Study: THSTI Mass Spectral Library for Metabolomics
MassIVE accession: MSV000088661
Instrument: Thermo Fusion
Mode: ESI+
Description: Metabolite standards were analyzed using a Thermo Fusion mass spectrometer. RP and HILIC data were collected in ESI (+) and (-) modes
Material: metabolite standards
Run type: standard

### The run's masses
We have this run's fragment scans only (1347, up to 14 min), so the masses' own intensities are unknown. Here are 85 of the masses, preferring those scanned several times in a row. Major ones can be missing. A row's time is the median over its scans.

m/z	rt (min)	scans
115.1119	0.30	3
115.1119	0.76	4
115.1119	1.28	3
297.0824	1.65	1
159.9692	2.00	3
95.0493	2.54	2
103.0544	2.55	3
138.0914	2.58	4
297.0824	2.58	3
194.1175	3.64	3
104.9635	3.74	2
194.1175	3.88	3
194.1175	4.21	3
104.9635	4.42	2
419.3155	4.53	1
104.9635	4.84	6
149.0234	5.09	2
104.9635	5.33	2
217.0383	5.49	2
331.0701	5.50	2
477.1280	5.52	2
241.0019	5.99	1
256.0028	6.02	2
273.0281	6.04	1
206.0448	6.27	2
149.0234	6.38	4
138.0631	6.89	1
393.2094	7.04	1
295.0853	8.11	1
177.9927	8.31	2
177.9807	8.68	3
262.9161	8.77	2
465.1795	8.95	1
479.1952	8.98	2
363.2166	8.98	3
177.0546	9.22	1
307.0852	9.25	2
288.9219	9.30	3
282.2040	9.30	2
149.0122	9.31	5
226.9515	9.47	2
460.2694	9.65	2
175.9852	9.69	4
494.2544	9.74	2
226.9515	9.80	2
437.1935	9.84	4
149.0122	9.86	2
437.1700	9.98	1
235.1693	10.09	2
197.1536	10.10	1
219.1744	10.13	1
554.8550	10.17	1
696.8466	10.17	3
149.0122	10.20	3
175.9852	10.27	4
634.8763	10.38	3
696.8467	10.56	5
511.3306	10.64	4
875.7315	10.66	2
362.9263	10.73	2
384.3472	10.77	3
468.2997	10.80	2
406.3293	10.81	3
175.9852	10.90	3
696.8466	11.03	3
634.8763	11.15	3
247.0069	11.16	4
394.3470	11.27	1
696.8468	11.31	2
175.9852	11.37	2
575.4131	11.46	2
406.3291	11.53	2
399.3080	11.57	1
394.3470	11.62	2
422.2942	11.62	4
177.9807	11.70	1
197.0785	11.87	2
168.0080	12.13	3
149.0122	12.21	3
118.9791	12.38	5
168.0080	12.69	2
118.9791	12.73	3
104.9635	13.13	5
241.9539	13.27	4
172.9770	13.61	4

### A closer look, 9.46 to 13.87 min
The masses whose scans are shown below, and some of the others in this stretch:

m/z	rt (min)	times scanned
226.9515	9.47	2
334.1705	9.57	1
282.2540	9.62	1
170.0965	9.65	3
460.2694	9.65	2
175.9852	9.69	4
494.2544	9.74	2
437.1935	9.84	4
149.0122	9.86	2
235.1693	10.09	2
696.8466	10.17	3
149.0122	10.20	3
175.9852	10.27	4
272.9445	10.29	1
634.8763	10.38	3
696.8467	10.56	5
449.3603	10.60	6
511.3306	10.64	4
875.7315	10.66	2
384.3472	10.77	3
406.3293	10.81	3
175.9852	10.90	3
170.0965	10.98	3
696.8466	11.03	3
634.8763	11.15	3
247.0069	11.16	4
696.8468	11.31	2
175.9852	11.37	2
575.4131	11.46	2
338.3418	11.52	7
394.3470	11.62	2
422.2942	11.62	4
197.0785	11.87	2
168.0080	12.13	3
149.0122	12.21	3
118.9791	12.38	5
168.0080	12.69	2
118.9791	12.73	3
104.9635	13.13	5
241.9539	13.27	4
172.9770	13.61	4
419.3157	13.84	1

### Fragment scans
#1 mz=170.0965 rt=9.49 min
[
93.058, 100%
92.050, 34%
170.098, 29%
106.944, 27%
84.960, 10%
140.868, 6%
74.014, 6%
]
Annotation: Composition C12H12N+; not identified further. Class: Benzene and substituted derivatives.
Fragment ions: m/z 170.098 precursor | m/z 93.058 C6H7N+• | m/z 92.050 C6H6N+

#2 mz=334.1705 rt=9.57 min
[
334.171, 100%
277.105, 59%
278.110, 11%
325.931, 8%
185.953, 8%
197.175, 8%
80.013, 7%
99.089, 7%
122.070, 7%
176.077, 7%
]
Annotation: Composition C17H26NaO5+; not identified further. What was isolated is the M+1 isotope of that ion.

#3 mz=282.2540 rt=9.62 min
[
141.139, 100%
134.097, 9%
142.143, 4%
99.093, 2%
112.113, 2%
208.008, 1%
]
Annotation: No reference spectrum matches. Tentative formulas, best first: C16H32N3O+ 0.81. The first would be C16H31N3O as [M+H]+. Assuming C16H32N3O+: assigned product ions: 141.139 C8H17N2+, 134.097 C9H12N+.

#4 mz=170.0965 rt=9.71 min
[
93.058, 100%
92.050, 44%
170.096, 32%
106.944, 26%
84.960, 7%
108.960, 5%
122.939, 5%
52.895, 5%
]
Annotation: Composition C12H12N+; not identified further. Class: Benzene and substituted derivatives.
Fragment ions: m/z 170.096 precursor | m/z 93.058 C6H7N+• | m/z 92.050 C6H6N+

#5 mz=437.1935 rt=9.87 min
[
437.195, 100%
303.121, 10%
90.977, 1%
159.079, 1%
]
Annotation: Composition C24H30NaO6+; not identified further.
Fragment ions: m/z 437.195 precursor | m/z 303.121 C15H20NaO5+ | m/z 159.079 C9H12NaO+
Ranked candidates for C24H30O6 [M+Na]+: Dimethyldibenzylidene sorbitol, Cc1ccc(C2OC3COC(c4ccc(C)c(C)c4)OC3C(C(O)CO)O2)cc1C 0.06 | CCc1ccc(C2OC3COC(c4ccc(CC)cc4)OC3C(C(O)CO)O2)cc1 0.04 | Cc1ccc(C2OC3COC(c4ccc(C)cc4C)OC3C(C(O)CO)O2)c(C)c1 0.04 | Cc1cc(C)cc(C2OC3COC(c4cc(C)cc(C)c4)OC3C(C(O)CO)O2)c1 0.04 | something else 0.82

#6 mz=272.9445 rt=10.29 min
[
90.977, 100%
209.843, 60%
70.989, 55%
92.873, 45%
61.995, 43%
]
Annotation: Likely inorganic or metal-containing ion.

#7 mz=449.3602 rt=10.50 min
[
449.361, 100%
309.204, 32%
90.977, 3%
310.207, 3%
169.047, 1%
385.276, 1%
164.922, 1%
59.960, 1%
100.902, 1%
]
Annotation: C26H50NaO4+; most likely C26H50O4 as [M+Na]+. No structure assigned. Class: Fatty Acyls.
Fragment ions: m/z 449.361 precursor | m/z 309.204 C16H30NaO4+
Ranked candidates for C26H50O4 [M+Na]+: bis(8-methylnonyl) hexanedioate, CC(C)CCCCCCCOC(=O)CCCCC(=O)OCCCCCCCC(C)C 0.24 | bis(2-propylheptyl) hexanedioate, CCCCCC(CCC)COC(=O)CCCCC(=O)OCC(CCC)CCCCC 0.13 | bis(2-ethyloctyl) hexanedioate, CCCCCCC(CC)COC(=O)CCCCC(=O)OCC(CC)CCCCCC 0.05 | bis(5-methyl-2-propan-2-ylhexyl) hexanedioate, CC(C)CCC(COC(=O)CCCCC(=O)OCC(CCC(C)C)C(C)C)C(C)C 0.04 | something else 0.54

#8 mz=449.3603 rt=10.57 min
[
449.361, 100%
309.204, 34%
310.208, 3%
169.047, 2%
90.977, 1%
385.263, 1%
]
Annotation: C26H50NaO4+; most likely C26H50O4 as [M+Na]+. No structure assigned. Class: Fatty Acyls.
Fragment ions: m/z 449.361 precursor | m/z 309.204 C16H30NaO4+ | m/z 169.047 C6H10NaO4+
Ranked candidates for C26H50O4 [M+Na]+: bis(8-methylnonyl) hexanedioate, CC(C)CCCCCCCOC(=O)CCCCC(=O)OCCCCCCCC(C)C 0.24 | bis(2-propylheptyl) hexanedioate, CCCCCC(CCC)COC(=O)CCCCC(=O)OCC(CCC)CCCCC 0.13 | bis(2-ethyloctyl) hexanedioate, CCCCCCC(CC)COC(=O)CCCCC(=O)OCC(CC)CCCCCC 0.05 | bis(5-methyl-2-propan-2-ylhexyl) hexanedioate, CC(C)CCC(COC(=O)CCCCC(=O)OCC(CCC(C)C)C(C)C)C(C)C 0.04 | something else 0.54

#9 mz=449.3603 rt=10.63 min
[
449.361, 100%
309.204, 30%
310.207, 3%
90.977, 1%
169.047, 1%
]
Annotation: C26H50NaO4+; most likely C26H50O4 as [M+Na]+. No structure assigned. Class: Fatty Acyls.
Fragment ions: m/z 449.361 precursor | m/z 309.204 C16H30NaO4+ | m/z 169.047 C6H10NaO4+
Ranked candidates for C26H50O4 [M+Na]+: bis(8-methylnonyl) hexanedioate, CC(C)CCCCCCCOC(=O)CCCCC(=O)OCCCCCCCC(C)C 0.24 | bis(2-propylheptyl) hexanedioate, CCCCCC(CCC)COC(=O)CCCCC(=O)OCC(CCC)CCCCC 0.13 | bis(2-ethyloctyl) hexanedioate, CCCCCCC(CC)COC(=O)CCCCC(=O)OCC(CC)CCCCCC 0.05 | bis(5-methyl-2-propan-2-ylhexyl) hexanedioate, CC(C)CCC(COC(=O)CCCCC(=O)OCC(CCC(C)C)C(C)C)C(C)C 0.04 | something else 0.54

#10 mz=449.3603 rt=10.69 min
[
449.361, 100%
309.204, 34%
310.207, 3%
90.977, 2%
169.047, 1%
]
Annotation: C26H50NaO4+; most likely C26H50O4 as [M+Na]+. No structure assigned. Class: Fatty Acyls.
Fragment ions: m/z 449.361 precursor | m/z 309.204 C16H30NaO4+ | m/z 169.047 C6H10NaO4+
Ranked candidates for C26H50O4 [M+Na]+: bis(8-methylnonyl) hexanedioate, CC(C)CCCCCCCOC(=O)CCCCC(=O)OCCCCCCCC(C)C 0.24 | bis(2-propylheptyl) hexanedioate, CCCCCC(CCC)COC(=O)CCCCC(=O)OCC(CCC)CCCCC 0.13 | bis(2-ethyloctyl) hexanedioate, CCCCCCC(CC)COC(=O)CCCCC(=O)OCC(CC)CCCCCC 0.05 | bis(5-methyl-2-propan-2-ylhexyl) hexanedioate, CC(C)CCC(COC(=O)CCCCC(=O)OCC(CCC(C)C)C(C)C)C(C)C 0.04 | something else 0.54

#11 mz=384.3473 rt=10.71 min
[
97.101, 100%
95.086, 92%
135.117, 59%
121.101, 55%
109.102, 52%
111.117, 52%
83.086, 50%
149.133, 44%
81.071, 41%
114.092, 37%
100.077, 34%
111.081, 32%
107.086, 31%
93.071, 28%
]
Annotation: C23H46NO3+; most likely C23H45NO3 as [M+H]+. No structure assigned. Class: Fatty Acyls.
Fragment ions: m/z 149.133 C11H17+ | m/z 135.117 C10H15+ | m/z 121.101 C9H13+ | m/z 114.092 C6H12NO+ | m/z 111.117 C8H15+ | m/z 111.081 C7H11O+ | m/z 109.102 C8H13+ | m/z 107.086 C8H11+ | m/z 100.077 C5H10NO+ | m/z 97.101 C7H13+ | m/z 95.086 C7H11+ | m/z 93.071 C7H9+ | m/z 83.086 C6H11+ | m/z 81.071 C6H9+
Ranked candidates for C23H45NO3 [M+H]+: 23-amino-23-oxotricosanoic acid, NC(=O)CCCCCCCCCCCCCCCCCCCCCC(=O)O 0.13 | something else 0.87

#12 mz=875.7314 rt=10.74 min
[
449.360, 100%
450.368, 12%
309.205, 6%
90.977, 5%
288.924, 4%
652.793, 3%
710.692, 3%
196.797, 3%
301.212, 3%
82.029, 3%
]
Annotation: Composition C52H100NaO8+; not identified further.
Fragment ions: m/z 449.360 C26H50NaO4+ | m/z 309.205 C18H29O4+

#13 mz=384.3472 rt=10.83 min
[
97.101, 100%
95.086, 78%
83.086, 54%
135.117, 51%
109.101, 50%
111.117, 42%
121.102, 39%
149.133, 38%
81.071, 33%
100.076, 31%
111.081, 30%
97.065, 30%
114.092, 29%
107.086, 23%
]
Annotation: C23H46NO3+; most likely C23H45NO3 as [M+H]+. No structure assigned. Class: Fatty Acyls.
Fragment ions: m/z 149.133 C11H17+ | m/z 135.117 C10H15+ | m/z 121.102 C9H13+ | m/z 114.092 C6H12NO+ | m/z 111.117 C8H15+ | m/z 111.081 C7H11O+ | m/z 109.101 C8H13+ | m/z 107.086 C8H11+ | m/z 100.076 C5H10NO+ | m/z 97.101 C7H13+ | m/z 97.065 C6H9O+ | m/z 95.086 C7H11+ | m/z 83.086 C6H11+ | m/z 81.071 C6H9+
Ranked candidates for C23H45NO3 [M+H]+: 23-amino-23-oxotricosanoic acid, NC(=O)CCCCCCCCCCCCCCCCCCCCCC(=O)O 0.13 | something else 0.87

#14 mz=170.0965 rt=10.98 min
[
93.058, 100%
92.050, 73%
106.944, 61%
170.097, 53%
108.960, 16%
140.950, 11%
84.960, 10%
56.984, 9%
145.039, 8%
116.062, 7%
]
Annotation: Composition C12H12N+; not identified further. Class: Benzene and substituted derivatives.
Fragment ions: m/z 170.097 precursor | m/z 93.058 C6H7N+• | m/z 92.050 C6H6N+

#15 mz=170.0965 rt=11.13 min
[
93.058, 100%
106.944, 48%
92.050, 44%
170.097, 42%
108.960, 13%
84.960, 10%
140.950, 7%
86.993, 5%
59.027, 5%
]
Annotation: Composition C12H12N+; not identified further. Class: Benzene and substituted derivatives.
Fragment ions: m/z 170.097 precursor | m/z 93.058 C6H7N+• | m/z 92.050 C6H6N+

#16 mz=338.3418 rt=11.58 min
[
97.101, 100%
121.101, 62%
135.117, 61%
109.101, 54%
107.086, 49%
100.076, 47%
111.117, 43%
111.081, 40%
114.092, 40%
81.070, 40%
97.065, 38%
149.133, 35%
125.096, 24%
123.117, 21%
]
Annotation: C22H43NO, [M+H]+: FA 22:1 amide or an isomer (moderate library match).
Fragment ions: m/z 149.133 C11H17+ | m/z 135.117 C10H15+ | m/z 125.096 C8H13O+ | m/z 123.117 C9H15+ | m/z 121.101 C9H13+ | m/z 114.092 C6H12NO+ | m/z 111.081 C7H11O+ | m/z 109.101 C8H13+ | m/z 107.086 C8H11+ | m/z 100.076 C5H10NO+ | m/z 97.101 C7H13+

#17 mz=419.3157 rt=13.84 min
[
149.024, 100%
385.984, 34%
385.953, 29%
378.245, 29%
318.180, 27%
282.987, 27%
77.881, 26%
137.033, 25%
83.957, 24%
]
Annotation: Best ion formula, uncertain: C26H43O4+. Much of the strong signal is not assigned to this ion.

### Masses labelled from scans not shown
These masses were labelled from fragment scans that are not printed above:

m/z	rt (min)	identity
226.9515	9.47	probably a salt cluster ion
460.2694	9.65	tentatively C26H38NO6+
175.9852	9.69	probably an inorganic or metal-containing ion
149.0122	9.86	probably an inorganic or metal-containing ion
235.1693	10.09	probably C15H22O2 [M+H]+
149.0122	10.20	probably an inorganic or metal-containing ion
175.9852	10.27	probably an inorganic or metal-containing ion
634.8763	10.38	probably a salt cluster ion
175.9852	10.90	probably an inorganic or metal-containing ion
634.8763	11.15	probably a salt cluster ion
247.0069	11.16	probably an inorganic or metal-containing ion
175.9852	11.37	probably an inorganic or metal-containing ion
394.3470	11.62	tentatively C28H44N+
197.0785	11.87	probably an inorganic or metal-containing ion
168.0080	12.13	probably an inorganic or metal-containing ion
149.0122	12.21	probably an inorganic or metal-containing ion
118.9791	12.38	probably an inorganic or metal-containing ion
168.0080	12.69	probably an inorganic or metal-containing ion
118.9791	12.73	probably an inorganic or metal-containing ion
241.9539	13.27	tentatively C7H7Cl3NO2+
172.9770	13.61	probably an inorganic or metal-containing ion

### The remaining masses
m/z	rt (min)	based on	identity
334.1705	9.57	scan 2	perhaps an isotope peak of C17H26NaO5+
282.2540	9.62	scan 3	unassigned
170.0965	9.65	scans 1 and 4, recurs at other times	C12H12N+ (perhaps background, or a peak's tail)
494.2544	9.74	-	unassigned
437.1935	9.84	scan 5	C24H30NaO6+
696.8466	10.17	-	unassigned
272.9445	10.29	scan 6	probably an inorganic or metal-containing ion
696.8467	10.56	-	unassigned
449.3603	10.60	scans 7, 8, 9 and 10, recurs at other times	probably C26H50O4 [M+Na]+ (perhaps background, or a peak's tail)
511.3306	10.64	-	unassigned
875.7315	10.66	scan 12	C52H100NaO8+
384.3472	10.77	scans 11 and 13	probably C23H45NO3 [M+H]+
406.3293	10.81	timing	probably [M+Na]+ of the molecule that gives 384.3472 (C23H45NO3)
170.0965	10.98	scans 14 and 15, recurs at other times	C12H12N+ (perhaps background, or a peak's tail)
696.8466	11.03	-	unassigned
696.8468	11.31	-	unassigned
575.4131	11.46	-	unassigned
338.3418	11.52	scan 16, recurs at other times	tentatively FA 22:1 amide or an isomer, C22H43NO [M+H]+, usually a lab contaminant (perhaps background, or a peak's tail)
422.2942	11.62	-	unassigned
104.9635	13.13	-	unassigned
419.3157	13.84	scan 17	tentatively C26H43O4+ (the spectrum may be mixed)

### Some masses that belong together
- At 10.77 min, 2 masses probably come from one molecule, C23H45NO3: 384.3472 [M+H]+ and 406.3293 [M+Na]+.